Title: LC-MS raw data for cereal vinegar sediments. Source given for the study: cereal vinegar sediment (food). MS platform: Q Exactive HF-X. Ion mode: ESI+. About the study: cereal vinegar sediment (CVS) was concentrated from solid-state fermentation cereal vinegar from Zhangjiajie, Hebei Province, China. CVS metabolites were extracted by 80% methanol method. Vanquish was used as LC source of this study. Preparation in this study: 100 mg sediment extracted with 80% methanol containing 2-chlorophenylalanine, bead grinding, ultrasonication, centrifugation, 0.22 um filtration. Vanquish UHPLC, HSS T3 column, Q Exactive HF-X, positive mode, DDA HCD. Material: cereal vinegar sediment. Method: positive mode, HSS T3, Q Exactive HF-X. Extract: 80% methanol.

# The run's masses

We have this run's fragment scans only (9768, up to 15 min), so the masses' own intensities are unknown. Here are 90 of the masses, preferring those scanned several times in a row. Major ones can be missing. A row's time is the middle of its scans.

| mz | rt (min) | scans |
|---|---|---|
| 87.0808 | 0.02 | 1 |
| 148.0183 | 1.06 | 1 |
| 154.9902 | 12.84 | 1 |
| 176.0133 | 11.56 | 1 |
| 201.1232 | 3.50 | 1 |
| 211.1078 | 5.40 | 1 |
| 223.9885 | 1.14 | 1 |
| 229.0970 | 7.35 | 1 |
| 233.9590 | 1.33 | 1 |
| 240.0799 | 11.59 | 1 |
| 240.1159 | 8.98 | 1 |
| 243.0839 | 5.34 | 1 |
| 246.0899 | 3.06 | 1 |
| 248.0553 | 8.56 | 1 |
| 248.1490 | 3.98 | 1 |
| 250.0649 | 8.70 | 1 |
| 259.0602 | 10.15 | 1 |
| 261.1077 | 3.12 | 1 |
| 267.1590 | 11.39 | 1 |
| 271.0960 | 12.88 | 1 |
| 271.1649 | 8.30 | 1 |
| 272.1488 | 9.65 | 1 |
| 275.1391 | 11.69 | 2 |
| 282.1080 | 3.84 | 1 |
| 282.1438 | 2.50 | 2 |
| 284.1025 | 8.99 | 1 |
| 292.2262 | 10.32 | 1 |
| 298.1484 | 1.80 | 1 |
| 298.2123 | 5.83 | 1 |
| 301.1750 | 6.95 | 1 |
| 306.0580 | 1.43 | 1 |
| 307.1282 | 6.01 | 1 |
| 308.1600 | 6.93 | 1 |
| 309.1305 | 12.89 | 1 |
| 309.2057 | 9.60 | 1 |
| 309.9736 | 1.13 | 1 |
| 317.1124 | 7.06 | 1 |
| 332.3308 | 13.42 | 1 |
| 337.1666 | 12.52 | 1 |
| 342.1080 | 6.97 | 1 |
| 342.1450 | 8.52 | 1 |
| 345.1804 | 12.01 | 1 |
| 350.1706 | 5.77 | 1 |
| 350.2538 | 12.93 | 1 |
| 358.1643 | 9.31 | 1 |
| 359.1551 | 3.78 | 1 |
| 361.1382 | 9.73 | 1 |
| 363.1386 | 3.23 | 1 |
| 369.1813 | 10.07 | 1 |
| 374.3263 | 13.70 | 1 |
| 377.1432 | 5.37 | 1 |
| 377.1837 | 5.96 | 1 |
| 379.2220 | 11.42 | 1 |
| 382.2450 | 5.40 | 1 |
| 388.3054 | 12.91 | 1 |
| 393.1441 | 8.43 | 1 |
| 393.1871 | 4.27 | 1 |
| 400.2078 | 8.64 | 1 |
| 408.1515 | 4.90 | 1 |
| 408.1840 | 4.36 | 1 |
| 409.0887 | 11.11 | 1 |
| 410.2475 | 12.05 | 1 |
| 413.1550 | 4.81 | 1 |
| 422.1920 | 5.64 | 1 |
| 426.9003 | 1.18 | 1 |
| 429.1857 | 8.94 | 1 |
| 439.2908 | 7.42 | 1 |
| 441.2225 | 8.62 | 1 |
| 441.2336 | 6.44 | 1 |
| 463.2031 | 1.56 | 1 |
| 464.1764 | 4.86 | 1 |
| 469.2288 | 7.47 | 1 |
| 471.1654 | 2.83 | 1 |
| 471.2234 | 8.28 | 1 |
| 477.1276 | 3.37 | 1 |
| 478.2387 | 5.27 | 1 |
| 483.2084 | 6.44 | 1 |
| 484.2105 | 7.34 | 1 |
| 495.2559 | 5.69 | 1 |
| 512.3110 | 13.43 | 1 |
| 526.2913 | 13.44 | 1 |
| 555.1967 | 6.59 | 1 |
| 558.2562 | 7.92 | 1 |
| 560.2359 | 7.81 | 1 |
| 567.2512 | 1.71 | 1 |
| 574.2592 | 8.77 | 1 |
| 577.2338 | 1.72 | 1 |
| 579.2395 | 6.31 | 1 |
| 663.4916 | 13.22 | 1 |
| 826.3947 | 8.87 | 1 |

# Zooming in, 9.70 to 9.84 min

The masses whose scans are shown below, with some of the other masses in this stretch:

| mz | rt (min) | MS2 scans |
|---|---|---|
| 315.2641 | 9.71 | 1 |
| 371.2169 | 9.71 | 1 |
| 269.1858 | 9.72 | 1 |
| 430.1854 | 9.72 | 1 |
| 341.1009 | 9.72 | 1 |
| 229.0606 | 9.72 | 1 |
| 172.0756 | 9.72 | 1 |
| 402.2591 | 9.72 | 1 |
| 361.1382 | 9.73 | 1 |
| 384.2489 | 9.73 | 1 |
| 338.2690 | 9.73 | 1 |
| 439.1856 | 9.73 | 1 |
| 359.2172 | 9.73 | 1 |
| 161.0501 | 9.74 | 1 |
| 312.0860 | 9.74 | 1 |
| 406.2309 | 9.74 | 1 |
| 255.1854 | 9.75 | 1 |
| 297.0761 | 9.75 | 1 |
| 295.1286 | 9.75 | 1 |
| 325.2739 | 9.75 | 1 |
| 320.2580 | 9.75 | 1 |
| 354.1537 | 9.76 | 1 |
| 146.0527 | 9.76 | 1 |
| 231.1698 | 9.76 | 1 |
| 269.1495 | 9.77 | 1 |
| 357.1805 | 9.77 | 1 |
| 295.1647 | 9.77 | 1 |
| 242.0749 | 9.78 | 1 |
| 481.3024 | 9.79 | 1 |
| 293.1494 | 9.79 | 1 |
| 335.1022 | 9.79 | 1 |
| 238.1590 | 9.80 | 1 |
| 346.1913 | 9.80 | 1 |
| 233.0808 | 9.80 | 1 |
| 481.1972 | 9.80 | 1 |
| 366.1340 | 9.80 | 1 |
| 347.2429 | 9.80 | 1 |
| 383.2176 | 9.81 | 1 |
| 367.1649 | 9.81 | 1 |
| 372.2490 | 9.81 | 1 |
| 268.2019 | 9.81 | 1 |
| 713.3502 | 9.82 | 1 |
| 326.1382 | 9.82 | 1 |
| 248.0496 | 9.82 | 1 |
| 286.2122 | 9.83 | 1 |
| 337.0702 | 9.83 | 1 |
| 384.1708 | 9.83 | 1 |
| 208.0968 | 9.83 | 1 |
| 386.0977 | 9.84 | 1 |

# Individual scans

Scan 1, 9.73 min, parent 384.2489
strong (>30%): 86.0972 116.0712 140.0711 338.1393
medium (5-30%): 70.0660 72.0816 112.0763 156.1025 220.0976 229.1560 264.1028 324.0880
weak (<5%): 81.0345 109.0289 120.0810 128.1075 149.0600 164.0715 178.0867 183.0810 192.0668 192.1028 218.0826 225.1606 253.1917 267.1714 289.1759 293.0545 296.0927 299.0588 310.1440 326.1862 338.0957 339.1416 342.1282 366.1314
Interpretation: Ion C19H34N3O5+, likely [M+H]+ of C19H33N3O5; structure open. Class: Carboxylic acids and derivatives. This ion alone may not settle the call.
Peak assignments:
- m/z 229.1560 C11H21N2O3+
- m/z 178.0867 C10H12NO2+
- m/z 164.0715 C9H10NO2+
- m/z 156.1025 C8H14NO2+
- m/z 140.0711 C7H10NO2+
- m/z 116.0712 C5H10NO2+
- m/z 112.0763 C6H10NO+
- m/z 86.0972 C5H12N+
- m/z 72.0816 C4H10N+
- m/z 70.0660 C4H8N+

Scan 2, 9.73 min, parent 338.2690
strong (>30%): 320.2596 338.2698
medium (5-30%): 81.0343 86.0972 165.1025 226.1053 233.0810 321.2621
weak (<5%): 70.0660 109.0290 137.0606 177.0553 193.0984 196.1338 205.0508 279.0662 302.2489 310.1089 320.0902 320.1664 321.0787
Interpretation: Ion C20H36NO3+, likely [M+H]+ of C20H35NO3; structure open.
Peak assignments:
- m/z 338.2698 C20H36NO3+ precursor
- m/z 320.2596 C20H34NO2+ loss of H2O
- m/z 86.0972 C5H12N+
- m/z 81.0343 C5H5O+

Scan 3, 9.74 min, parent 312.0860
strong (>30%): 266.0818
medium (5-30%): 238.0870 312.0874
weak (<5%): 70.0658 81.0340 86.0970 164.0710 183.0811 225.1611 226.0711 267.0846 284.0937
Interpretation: Ion C17H14NO5+, likely [M+H]+ of C17H13NO5; structure open.
Peak assignments:
- m/z 312.0874 C17H14NO5+ precursor
- m/z 284.0937 C16H14NO4+ loss of CO
- m/z 266.0818 C16H12NO3+ loss of CH2O2
- m/z 238.0870 C15H12NO2+ loss of C2H2O3

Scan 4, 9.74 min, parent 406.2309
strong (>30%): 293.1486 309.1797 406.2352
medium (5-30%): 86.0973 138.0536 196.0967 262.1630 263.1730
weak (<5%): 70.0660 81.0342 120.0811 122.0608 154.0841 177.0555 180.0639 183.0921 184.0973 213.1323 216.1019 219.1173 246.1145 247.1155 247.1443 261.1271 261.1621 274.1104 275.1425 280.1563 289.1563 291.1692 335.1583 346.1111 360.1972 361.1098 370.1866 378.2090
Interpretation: Comes out with scan 1, and the two masses fit one molecule, C19H33N3O5, as [M+H]+ there and [M+Na]+ here. So this ion is probably C19H33N3NaO5+.
Peak assignments:
- m/z 406.2352 C19H33N3NaO5+ precursor
- m/z 335.1583 C15H24N2NaO5+ loss of C4H9N
- m/z 309.1797 C14H26N2NaO4+ loss of C5H7NO
- m/z 293.1486 C13H22N2NaO4+
- m/z 291.1692 C14H24N2NaO3+
- m/z 280.1563 C15H22NO4+
- m/z 247.1443 C14H19N2O2+
- m/z 219.1173 C17H15+
- m/z 216.1019 C13H14NO2+
- m/z 196.0967 C10H14NO3+
- m/z 184.0973 C9H14NO3+
- m/z 183.0921 C12H11N2+
- m/z 180.0639 C7H11NNaO3+
- m/z 177.0555 C10H9O3+
- m/z 154.0841 C6H13NNaO2+
- m/z 138.0536 C5H9NNaO2+
- m/z 122.0608 C7H8NO+
- m/z 120.0811 C8H10N+
- m/z 86.0973 C5H12N+
- m/z 81.0342 C5H5O+
- m/z 70.0660 C4H8N+

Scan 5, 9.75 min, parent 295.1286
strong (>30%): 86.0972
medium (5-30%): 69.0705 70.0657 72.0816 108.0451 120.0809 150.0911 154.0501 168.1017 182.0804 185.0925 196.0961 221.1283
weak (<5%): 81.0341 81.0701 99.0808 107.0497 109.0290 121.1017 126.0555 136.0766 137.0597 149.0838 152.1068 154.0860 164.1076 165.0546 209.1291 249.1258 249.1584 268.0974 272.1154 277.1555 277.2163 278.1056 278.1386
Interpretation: Ion C14H19N2O5+, likely [M+H]+ of C14H18N2O5; structure open. Class: Carboxylic acids and derivatives.
Peak assignments:
- m/z 185.0925 C8H13N2O3+
- m/z 168.1017 C9H14NO2+
- m/z 154.0860 C8H12NO2+
- m/z 154.0501 C7H8NO3+
- m/z 152.1068 C9H14NO+
- m/z 150.0911 C9H12NO+
- m/z 120.0809 C8H10N+
- m/z 109.0290 C6H5O2+
- m/z 108.0451 C6H6NO+
- m/z 107.0497 C7H7O+
- m/z 86.0972 C5H12N+
- m/z 81.0701 C6H9+
- m/z 72.0816 C4H10N+
- m/z 70.0657 C4H8N+
- m/z 69.0705 C5H9+

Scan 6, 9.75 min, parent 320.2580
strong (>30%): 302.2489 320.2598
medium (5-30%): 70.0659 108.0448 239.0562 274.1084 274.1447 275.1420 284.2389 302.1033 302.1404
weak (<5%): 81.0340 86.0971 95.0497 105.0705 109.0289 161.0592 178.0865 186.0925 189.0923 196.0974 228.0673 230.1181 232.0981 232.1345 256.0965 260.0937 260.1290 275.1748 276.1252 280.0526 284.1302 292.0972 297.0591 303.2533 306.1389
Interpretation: Ion formula C20H34NO2+; adduct and structure open.
Peak assignments:
- m/z 320.2598 C20H34NO2+ precursor
- m/z 302.2489 C20H32NO+ loss of H2O
- m/z 284.2389 C20H30N+ loss of 2 H2O
- m/z 178.0865 C10H12NO2+
- m/z 109.0289 C6H5O2+
- m/z 108.0448 C6H6NO+
- m/z 105.0705 C8H9+
- m/z 95.0497 C6H7O+
- m/z 86.0971 C5H12N+
- m/z 81.0340 C5H5O+
- m/z 70.0659 C4H8N+

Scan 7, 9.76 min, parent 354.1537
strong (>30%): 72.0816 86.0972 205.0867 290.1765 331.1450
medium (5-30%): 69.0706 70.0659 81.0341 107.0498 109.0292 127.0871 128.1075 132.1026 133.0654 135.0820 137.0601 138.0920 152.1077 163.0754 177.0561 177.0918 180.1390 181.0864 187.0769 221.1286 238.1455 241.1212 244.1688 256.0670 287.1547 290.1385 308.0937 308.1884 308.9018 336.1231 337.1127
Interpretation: Tentative composition C17H24NO7+. This ion alone may not settle the call.
Peak assignments:
- m/z 238.1455 C13H20NO3+
- m/z 205.0867 C12H13O3+
- m/z 187.0769 C12H11O2+
- m/z 181.0864 C10H13O3+
- m/z 180.1390 C11H18NO+
- m/z 177.0918 C11H13O2+
- m/z 177.0561 C10H9O3+
- m/z 163.0754 C10H11O2+
- m/z 152.1077 C9H14NO+
- m/z 138.0920 C8H12NO+
- m/z 137.0601 C8H9O2+
- m/z 135.0820 C9H11O+
- m/z 133.0654 C9H9O+
- m/z 132.1026 C6H14NO2+
- m/z 128.1075 C7H14NO+
- m/z 109.0292 C6H5O2+
- m/z 107.0498 C7H7O+
- m/z 86.0972 C5H12N+
- m/z 81.0341 C5H5O+
- m/z 72.0816 C4H10N+
- m/z 70.0659 C4H8N+
- m/z 69.0706 C5H9+

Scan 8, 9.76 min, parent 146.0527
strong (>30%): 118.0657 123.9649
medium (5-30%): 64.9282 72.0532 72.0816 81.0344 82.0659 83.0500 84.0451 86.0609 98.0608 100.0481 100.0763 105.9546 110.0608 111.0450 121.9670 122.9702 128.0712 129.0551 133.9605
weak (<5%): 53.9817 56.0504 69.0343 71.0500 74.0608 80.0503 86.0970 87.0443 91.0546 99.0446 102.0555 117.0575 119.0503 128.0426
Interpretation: Tentative composition C6H9O4+. What was isolated is the M+1 isotope of that ion.

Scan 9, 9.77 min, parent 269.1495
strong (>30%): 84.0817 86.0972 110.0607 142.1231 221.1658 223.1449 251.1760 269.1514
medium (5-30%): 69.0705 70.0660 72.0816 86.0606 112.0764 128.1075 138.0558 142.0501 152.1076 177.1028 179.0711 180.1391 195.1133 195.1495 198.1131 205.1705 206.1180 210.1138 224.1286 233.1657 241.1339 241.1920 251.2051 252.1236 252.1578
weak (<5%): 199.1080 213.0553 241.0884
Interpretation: Ion C13H21N2O4+, likely [M+H]+ of C13H20N2O4; structure open. Class: Carboxylic acids and derivatives.
Peak assignments:
- m/z 269.1514 C13H21N2O4+ precursor
- m/z 252.1236 C13H18NO4+ loss of NH3
- m/z 224.1286 C12H18NO3+ loss of CH3NO
- m/z 223.1449 C12H19N2O2+ loss of CH2O2
- m/z 210.1138 C11H16NO3+ loss of C2H5NO
- m/z 206.1180 C12H16NO2+ loss of CH5NO2
- m/z 199.1080 C9H15N2O3+ loss of C4H6O
- m/z 198.1131 C10H16NO3+ loss of C3H5NO
- m/z 195.1495 C11H19N2O+ loss of C2H2O3
- m/z 195.1133 C10H15N2O2+ loss of C3H6O2
- m/z 180.1391 C11H18NO+ loss of C2H3NO3
- m/z 179.0711 C10H11O3+ loss of C3H10N2O
- m/z 177.1028 C10H13N2O+ loss of C3H8O3
- m/z 152.1076 C9H14NO+
- m/z 142.1231 C8H16NO+
- m/z 142.0501 C6H8NO3+
- m/z 138.0558 C7H8NO2+
- m/z 128.1075 C7H14NO+
- m/z 112.0764 C6H10NO+
- m/z 110.0607 C6H8NO+
- m/z 86.0972 C5H12N+
- m/z 86.0606 C4H8NO+
- m/z 84.0817 C5H10N+
- m/z 72.0816 C4H10N+
- m/z 70.0660 C4H8N+
- m/z 69.0705 C5H9+

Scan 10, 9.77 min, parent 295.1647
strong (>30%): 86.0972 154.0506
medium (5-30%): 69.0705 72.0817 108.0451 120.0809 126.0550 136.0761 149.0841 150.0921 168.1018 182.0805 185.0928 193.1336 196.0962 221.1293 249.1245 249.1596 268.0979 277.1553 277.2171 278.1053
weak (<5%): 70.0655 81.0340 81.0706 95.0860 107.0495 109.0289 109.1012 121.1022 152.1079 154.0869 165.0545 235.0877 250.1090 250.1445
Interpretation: Ion formula C15H23N2O4+; adduct and structure open. Class: Carboxylic acids and derivatives.
Peak assignments:
- m/z 277.1553 C15H21N2O3+ loss of H2O
- m/z 250.1090 C13H16NO4+ loss of C2H7N
- m/z 249.1245 C13H17N2O3+ loss of C2H6O
- m/z 221.1293 C12H17N2O2+ loss of C3H6O2
- m/z 193.1336 C11H17N2O+
- m/z 185.0928 C8H13N2O3+
- m/z 168.1018 C9H14NO2+
- m/z 154.0869 C8H12NO2+
- m/z 154.0506 C7H8NO3+
- m/z 152.1079 C9H14NO+
- m/z 150.0921 C9H12NO+
- m/z 136.0761 C8H10NO+
- m/z 126.0550 C6H8NO2+
- m/z 120.0809 C8H10N+
- m/z 109.1012 C8H13+
- m/z 109.0289 C6H5O2+
- m/z 108.0451 C6H6NO+
- m/z 107.0495 C7H7O+
- m/z 86.0972 C5H12N+
- m/z 81.0706 C6H9+
- m/z 81.0340 C5H5O+
- m/z 72.0817 C4H10N+
- m/z 70.0655 C4H8N+
- m/z 69.0705 C5H9+

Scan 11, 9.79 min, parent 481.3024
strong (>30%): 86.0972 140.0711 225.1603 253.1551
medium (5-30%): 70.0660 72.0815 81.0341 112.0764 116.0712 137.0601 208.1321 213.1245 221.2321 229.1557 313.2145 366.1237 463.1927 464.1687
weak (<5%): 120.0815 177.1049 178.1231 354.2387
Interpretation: Ion C24H41N4O6+, likely [M+H]+ of C24H40N4O6; structure open. Class: Polypeptides.
Peak assignments:
- m/z 313.2145 C16H29N2O4+
- m/z 253.1551 C13H21N2O3+
- m/z 229.1557 C11H21N2O3+
- m/z 225.1603 C12H21N2O2+
- m/z 213.1245 C10H17N2O3+
- m/z 178.1231 C11H16NO+
- m/z 140.0711 C7H10NO2+
- m/z 137.0601 C8H9O2+
- m/z 120.0815 C8H10N+
- m/z 116.0712 C5H10NO2+
- m/z 112.0764 C6H10NO+
- m/z 86.0972 C5H12N+
- m/z 81.0341 C5H5O+
- m/z 72.0815 C4H10N+
- m/z 70.0660 C4H8N+

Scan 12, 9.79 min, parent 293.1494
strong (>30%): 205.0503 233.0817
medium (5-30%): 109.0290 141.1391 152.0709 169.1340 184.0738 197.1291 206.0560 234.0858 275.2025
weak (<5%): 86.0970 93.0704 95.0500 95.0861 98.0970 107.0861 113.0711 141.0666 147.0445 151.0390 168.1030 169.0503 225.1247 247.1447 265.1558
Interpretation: Tentative composition C15H21N2O4+.
Peak assignments:
- m/z 233.0817 C13H13O4+ loss of C2H8N2
- m/z 205.0503 C11H9O4+ loss of C4H12N2
- m/z 197.1291 C10H17N2O2+ loss of C5H4O2
- m/z 169.1340 C9H17N2O+
- m/z 169.0503 C8H9O4+
- m/z 152.0709 C8H10NO2+
- m/z 141.1391 C8H17N2+
- m/z 109.0290 C6H5O2+

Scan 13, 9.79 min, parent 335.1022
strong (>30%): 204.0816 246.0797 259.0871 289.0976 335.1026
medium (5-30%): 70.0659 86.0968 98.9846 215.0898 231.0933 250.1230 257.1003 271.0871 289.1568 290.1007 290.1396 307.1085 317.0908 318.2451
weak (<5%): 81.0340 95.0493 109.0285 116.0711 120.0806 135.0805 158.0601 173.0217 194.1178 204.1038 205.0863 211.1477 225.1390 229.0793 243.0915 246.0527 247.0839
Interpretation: Ion C19H15N2O4+, likely [M+H]+ of C19H14N2O4; structure open.
Peak assignments:
- m/z 335.1026 C19H15N2O4+ precursor
- m/z 307.1085 C18H15N2O3+ loss of CO
- m/z 289.0976 C18H13N2O2+ loss of CH2O2
- m/z 271.0871 C18H11N2O+ loss of CH2O2 + H2O
- m/z 259.0871 C17H11N2O+ loss of C2H4O3
- m/z 246.0797 C16H10N2O+•
- m/z 231.0933 C16H11N2+
- m/z 204.0816 C15H10N+
- m/z 158.0601 C10H8NO+
- m/z 109.0285 C6H5O2+
- m/z 81.0340 C5H5O+

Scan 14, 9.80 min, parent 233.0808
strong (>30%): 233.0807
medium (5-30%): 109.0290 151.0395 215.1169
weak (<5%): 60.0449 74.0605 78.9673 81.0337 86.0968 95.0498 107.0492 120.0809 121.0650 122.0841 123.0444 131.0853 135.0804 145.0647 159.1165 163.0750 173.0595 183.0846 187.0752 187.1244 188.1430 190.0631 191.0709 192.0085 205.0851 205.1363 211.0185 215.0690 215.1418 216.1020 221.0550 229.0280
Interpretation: Ion formula C13H13O4+; adduct and structure open.
Peak assignments:
- m/z 233.0807 C13H13O4+ precursor
- m/z 191.0709 C11H11O3+ loss of C2H2O
- m/z 190.0631 C11H10O3+•
- m/z 187.0752 C12H11O2+ loss of CH2O2
- m/z 173.0595 C11H9O2+ loss of C2H4O2
- m/z 151.0395 C8H7O3+ loss of C5H6O
- m/z 145.0647 C10H9O+ loss of C3H4O3
- m/z 131.0853 C10H11+
- m/z 123.0444 C7H7O2+
- m/z 121.0650 C8H9O+
- m/z 109.0290 C6H5O2+
- m/z 107.0492 C7H7O+
- m/z 95.0498 C6H7O+
- m/z 81.0337 C5H5O+

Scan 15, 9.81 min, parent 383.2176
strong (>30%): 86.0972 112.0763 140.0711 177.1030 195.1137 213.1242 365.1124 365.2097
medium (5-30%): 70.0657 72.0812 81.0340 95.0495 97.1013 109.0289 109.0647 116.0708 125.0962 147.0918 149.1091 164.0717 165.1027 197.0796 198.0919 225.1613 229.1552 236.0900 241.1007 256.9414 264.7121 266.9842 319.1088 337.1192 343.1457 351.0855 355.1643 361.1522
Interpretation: Ion C19H31N2O6+, likely [M+H]+ of C19H30N2O6; structure open.
Peak assignments:
- m/z 365.2097 C19H29N2O5+ loss of H2O
- m/z 229.1552 C11H21N2O3+
- m/z 225.1613 C12H21N2O2+
- m/z 213.1242 C10H17N2O3+
- m/z 198.0919 C13H12NO+
- m/z 195.1137 C10H15N2O2+
- m/z 177.1030 C10H13N2O+
- m/z 165.1027 C9H13N2O+
- m/z 164.0717 C9H10NO2+
- m/z 147.0918 C9H11N2+
- m/z 140.0711 C7H10NO2+
- m/z 125.0962 C8H13O+
- m/z 116.0708 C5H10NO2+
- m/z 112.0763 C6H10NO+
- m/z 109.0647 C7H9O+
- m/z 109.0289 C6H5O2+
- m/z 97.1013 C7H13+
- m/z 95.0495 C6H7O+
- m/z 86.0972 C5H12N+
- m/z 81.0340 C5H5O+
- m/z 72.0812 C4H10N+
- m/z 70.0657 C4H8N+

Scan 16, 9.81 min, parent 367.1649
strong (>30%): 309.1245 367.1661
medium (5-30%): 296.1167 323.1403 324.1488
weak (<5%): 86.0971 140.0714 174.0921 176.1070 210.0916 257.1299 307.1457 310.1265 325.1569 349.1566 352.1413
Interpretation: Ion C21H23N2O4+, likely [M+H]+ of C21H22N2O4; structure open.
Peak assignments:
- m/z 367.1661 C21H23N2O4+ precursor
- m/z 324.1488 C19H20N2O3+•
- m/z 323.1403 C19H19N2O3+ loss of C2H4O
- m/z 309.1245 C18H17N2O3+ loss of C3H6O
- m/z 296.1167 C17H16N2O3+•
- m/z 257.1299 C15H17N2O2+
- m/z 174.0921 C11H12NO+

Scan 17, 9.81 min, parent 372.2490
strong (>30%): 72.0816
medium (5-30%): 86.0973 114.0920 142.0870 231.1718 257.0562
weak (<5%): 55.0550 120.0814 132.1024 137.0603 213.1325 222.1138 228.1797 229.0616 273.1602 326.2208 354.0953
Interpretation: Ion C18H34N3O5+, likely [M+H]+ of C18H33N3O5; structure open.
Peak assignments:
- m/z 231.1718 C11H23N2O3+
- m/z 142.0870 C7H12NO2+
- m/z 114.0920 C6H12NO+
- m/z 86.0973 C5H12N+
- m/z 72.0816 C4H10N+

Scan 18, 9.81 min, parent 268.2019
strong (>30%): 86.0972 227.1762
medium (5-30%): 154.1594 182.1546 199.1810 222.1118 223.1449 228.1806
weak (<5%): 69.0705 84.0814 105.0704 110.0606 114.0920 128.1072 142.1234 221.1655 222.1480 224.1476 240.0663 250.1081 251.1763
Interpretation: Ion formula C14H26N3O2+; adduct and structure open.
Peak assignments:
- m/z 227.1762 C12H23N2O2+ loss of C2H3N
- m/z 223.1449 C12H19N2O2+ loss of C2H7N
- m/z 199.1810 C11H23N2O+ loss of C3H3NO
- m/z 182.1546 C11H20NO+ loss of C3H6N2O
- m/z 154.1594 C10H20N+
- m/z 142.1234 C8H16NO+
- m/z 110.0606 C6H8NO+
- m/z 86.0972 C5H12N+

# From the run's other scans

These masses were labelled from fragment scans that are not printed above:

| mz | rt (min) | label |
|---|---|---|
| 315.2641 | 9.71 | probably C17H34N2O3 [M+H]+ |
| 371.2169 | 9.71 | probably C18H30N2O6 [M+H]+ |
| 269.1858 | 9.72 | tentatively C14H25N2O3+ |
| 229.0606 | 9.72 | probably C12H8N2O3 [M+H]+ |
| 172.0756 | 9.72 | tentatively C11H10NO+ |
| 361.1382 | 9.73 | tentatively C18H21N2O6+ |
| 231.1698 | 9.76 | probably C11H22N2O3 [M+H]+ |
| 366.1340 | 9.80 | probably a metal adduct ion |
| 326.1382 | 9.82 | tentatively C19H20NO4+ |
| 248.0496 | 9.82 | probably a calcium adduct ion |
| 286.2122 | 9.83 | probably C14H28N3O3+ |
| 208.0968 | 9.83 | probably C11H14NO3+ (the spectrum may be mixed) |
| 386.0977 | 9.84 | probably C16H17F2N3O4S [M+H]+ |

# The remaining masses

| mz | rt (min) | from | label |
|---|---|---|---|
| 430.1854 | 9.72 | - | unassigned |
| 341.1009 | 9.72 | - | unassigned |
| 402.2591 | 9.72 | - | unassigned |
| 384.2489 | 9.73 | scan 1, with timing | probably [M+H]+ of the molecule that gives 406.2309 (C19H33N3O5) |
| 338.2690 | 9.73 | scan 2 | probably C20H35NO3 [M+H]+ |
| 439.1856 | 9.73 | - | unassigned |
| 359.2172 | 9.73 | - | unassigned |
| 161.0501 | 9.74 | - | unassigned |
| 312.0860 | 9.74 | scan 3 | probably C17H13NO5 [M+H]+ |
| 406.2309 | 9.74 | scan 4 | probably C19H33N3O5 [M+Na]+ |
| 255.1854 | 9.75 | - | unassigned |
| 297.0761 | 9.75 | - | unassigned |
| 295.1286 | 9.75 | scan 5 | probably C14H18N2O5 [M+H]+ |
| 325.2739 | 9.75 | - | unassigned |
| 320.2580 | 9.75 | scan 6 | C20H34NO2+ |
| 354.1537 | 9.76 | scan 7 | tentatively C17H24NO7+ |
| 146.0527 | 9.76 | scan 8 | perhaps an isotope peak of C6H9O4+ |
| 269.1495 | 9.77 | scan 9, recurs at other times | probably C13H20N2O4 [M+H]+ (perhaps background, or a peak's tail) |
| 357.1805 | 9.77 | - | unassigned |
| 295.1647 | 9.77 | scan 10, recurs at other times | C15H23N2O4+ (perhaps background, or a peak's tail) |
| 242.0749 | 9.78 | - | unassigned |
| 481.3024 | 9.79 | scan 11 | probably C24H40N4O6 [M+H]+ |
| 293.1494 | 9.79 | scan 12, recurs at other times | tentatively C15H21N2O4+ (perhaps background, or a peak's tail) |
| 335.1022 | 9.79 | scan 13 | probably C19H14N2O4 [M+H]+ |
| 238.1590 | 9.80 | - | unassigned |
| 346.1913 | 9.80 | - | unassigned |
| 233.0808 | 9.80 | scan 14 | C13H13O4+ |
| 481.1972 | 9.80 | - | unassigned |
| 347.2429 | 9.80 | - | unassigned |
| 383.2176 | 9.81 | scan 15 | probably C19H30N2O6 [M+H]+ |
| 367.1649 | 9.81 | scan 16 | probably C21H22N2O4 [M+H]+ |
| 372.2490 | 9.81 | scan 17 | probably C18H33N3O5 [M+H]+ |
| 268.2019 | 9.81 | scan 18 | C14H26N3O2+ |
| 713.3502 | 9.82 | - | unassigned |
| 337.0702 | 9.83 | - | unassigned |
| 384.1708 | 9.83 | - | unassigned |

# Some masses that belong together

- At 9.74 min, 2 masses probably come from one molecule, C19H33N3O5: 406.2309 [M+Na]+ and 384.2489 [M+H]+.